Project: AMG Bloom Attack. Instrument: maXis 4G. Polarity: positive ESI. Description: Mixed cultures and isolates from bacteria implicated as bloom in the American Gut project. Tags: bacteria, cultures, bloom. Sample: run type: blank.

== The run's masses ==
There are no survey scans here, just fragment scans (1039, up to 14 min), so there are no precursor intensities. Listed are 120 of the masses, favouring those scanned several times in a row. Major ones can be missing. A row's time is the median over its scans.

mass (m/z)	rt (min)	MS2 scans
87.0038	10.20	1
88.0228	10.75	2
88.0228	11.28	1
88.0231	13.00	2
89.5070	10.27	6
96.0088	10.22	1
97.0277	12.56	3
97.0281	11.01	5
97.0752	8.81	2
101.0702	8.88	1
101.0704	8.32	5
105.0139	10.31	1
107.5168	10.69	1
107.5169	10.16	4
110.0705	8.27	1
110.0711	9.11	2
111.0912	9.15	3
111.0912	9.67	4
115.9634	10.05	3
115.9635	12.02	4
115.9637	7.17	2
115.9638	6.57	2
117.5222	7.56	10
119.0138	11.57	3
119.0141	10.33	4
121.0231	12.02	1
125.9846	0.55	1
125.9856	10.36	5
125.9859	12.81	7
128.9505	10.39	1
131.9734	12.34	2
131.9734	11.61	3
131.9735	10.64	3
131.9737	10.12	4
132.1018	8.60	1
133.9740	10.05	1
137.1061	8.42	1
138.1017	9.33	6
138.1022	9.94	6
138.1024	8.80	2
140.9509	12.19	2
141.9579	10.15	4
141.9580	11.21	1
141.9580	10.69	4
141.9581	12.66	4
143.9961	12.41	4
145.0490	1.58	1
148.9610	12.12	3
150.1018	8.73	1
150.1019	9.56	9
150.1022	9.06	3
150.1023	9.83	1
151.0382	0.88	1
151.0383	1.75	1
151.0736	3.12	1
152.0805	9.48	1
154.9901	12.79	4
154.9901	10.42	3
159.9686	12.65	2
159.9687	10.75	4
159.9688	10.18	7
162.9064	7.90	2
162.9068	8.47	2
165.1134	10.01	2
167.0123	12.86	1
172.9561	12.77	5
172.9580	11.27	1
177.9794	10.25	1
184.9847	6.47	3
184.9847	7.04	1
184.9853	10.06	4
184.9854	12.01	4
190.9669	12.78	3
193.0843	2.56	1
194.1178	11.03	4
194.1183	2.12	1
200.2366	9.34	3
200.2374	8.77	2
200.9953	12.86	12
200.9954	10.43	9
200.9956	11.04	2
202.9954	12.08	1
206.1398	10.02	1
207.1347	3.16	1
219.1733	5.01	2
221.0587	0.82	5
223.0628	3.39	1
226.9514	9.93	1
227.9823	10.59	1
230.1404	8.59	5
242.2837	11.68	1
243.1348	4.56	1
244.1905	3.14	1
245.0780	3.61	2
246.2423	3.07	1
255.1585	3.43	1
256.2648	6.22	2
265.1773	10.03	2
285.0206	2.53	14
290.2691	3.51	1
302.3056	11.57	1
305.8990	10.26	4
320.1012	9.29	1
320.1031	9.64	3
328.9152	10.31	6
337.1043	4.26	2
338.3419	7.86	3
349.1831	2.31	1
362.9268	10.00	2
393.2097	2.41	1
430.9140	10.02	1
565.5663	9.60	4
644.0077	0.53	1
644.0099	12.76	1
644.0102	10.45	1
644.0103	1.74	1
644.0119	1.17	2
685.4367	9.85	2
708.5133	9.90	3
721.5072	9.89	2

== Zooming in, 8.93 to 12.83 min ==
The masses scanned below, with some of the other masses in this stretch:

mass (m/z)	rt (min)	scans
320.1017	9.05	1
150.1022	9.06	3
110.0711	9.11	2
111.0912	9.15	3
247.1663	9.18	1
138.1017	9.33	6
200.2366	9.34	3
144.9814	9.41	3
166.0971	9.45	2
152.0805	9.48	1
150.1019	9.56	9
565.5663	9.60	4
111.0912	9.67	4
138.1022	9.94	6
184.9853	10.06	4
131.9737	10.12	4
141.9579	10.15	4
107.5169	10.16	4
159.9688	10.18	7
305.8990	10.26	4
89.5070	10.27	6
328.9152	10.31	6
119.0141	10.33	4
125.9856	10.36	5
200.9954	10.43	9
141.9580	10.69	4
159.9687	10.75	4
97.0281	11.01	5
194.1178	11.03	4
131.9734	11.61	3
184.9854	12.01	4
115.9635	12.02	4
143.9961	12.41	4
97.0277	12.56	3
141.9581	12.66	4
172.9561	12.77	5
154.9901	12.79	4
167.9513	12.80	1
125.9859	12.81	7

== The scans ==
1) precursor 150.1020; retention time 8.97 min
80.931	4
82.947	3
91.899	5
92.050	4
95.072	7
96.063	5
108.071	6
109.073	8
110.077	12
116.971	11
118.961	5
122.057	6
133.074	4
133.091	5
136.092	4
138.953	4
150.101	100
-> Ion formula probably C8H12N3+. A better scan would help confirm this.

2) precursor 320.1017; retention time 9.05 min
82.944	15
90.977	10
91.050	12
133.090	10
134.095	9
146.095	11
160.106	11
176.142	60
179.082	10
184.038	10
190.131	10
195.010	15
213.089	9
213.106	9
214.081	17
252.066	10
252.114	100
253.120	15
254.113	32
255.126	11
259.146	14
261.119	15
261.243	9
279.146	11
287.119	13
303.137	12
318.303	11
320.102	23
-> Ion C15H20ClNNaO3+, likely [M+Na]+ of C15H20ClNO3; structure open. A better scan would help confirm this.
Fragment ions: 184.038 C9H7NNaO2+ | 213.106 C12H18ClO+ | 254.113 C14H17NNaO2+ loss of CH3ClO | 320.102 precursor

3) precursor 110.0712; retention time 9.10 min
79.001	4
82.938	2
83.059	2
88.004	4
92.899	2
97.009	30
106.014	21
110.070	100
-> Ion C5H8N3+, likely [M+H]+ of C5H7N3; structure open.

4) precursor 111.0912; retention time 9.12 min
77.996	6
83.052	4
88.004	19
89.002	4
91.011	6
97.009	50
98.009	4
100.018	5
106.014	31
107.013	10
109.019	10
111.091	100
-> Ion formula probably C6H11N2+. A better scan would help confirm this.

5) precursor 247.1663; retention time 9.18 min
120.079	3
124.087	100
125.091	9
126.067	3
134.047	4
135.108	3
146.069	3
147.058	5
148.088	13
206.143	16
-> Ion formula probably C12H19N6+. A better scan would help confirm this.
Fragment ions: 124.087 C6H10N3+

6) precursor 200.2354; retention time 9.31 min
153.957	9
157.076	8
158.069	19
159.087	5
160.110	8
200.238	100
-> Ion formula probably C13H30N+. A better scan would help confirm this.

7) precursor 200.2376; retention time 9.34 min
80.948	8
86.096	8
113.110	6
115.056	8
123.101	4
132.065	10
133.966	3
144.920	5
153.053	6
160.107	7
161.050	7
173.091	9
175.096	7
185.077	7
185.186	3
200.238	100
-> Composition C13H30N+; not identified further. A better scan would help confirm this.

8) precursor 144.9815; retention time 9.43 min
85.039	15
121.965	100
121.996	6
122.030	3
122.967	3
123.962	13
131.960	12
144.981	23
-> Likely inorganic or metal-containing ion.

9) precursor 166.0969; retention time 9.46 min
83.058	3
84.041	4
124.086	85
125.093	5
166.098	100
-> Ion C8H12N3O+, likely [M+H]+ of C8H11N3O; structure open.
Fragment ions: 124.086 C6H10N3+ loss of C2H2O | 166.098 precursor
Candidates for C8H11N3O [M+H]+, with the chance of each: 0.08 CC(=O)Nc1ccc(C)c(N)n1 (in silico) | 0.04 CC(=O)Nc1cc(C)cc(N)n1 (in silico) | 0.03 CC(=O)Nc1nc(N)ccc1C (in silico) | 0.85 something else

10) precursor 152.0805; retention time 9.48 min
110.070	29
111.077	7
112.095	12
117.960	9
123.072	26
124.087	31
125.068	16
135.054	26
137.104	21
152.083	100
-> Mass differences fit NH3 to 135.054, HCN to 125.068, C2H2O to 110.070. Candidate ion formulas, none certain: C7H10N3O+, score 0.82. Assuming C7H10N3O+: assigned product ions: 135.054 C7H7N2O+, 124.087 C6H10N3+, 110.070 C5H8N3+. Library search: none.

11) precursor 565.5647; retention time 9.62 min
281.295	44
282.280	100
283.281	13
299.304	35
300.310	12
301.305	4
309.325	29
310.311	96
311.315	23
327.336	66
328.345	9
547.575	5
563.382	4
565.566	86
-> Likely N-[2-(hexadecanoylamino)ethyl]octadecanamide, CCCCCCCCCCCCCCCCCC(=O)NCCNC(=O)CCCCCCCCCCCCCCC or a close isomer (C36H72N2O2, [M+H]+).
Fragment ions: 281.295 C18H37N2+ | 282.280 C18H36NO+ | 299.304 C18H39N2O+ | 309.325 C20H41N2+ | 310.311 C20H40NO+ | 327.336 C20H43N2O+ | 565.566 precursor

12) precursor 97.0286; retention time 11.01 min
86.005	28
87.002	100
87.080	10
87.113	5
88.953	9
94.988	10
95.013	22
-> Ion formula probably C5H5O2+. A better scan would help confirm this.

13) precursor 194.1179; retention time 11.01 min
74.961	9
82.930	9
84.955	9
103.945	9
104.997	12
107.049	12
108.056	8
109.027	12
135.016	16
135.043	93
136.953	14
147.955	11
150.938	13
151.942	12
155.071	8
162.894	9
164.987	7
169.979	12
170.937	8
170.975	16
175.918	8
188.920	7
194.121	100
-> Mass differences fit C3H9N to 135.043. Candidate ion formulas, none certain: C11H16NO2+, score 0.18. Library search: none.

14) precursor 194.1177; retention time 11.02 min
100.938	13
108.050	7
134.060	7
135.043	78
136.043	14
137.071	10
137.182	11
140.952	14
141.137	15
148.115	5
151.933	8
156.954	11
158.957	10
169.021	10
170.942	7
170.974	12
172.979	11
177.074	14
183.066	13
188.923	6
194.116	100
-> Ion formula probably C11H16NO2+.

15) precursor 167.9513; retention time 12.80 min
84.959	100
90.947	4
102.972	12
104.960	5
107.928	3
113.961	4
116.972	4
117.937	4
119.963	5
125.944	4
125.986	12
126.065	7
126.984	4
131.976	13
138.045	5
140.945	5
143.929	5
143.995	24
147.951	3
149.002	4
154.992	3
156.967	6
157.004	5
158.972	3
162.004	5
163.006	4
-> Likely inorganic or metal-containing ion.

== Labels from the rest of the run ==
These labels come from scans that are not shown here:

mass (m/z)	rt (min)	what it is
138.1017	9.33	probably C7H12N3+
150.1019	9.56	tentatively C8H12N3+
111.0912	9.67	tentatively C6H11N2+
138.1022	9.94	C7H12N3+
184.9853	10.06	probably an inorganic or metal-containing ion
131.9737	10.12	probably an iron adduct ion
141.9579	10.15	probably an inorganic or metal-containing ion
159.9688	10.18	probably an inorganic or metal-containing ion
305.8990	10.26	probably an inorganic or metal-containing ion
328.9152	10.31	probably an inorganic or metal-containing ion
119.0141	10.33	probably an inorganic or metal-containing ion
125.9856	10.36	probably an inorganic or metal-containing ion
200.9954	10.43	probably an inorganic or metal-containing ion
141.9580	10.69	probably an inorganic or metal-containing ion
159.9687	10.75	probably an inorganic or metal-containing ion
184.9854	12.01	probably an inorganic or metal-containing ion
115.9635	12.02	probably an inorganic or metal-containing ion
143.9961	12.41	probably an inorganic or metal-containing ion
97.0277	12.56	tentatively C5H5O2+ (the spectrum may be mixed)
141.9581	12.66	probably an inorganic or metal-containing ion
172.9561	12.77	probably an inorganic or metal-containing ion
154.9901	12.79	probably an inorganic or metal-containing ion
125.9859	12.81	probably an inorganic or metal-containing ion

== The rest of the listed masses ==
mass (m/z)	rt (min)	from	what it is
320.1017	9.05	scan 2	probably C15H20ClNO3 [M+Na]+
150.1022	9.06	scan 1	tentatively C8H12N3+
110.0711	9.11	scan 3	probably C5H7N3 [M+H]+
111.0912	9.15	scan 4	tentatively C6H11N2+
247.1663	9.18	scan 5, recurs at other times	tentatively C12H19N6+ (perhaps background, or a peak's tail)
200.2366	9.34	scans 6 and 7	tentatively C13H30N+
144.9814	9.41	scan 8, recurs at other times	probably an inorganic or metal-containing ion (perhaps background, or a peak's tail)
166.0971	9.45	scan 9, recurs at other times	probably C8H11N3O [M+H]+ (perhaps background, or a peak's tail)
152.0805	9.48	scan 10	unknown
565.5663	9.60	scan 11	likely N-[2-(hexadecanoylamino)ethyl]octadecanamide or an isomer, C36H72N2O2 [M+H]+, usually a lab contaminant
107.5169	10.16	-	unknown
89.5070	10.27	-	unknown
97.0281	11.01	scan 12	tentatively C5H5O2+
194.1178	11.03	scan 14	tentatively C11H16NO2+
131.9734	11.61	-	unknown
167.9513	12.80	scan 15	probably an inorganic or metal-containing ion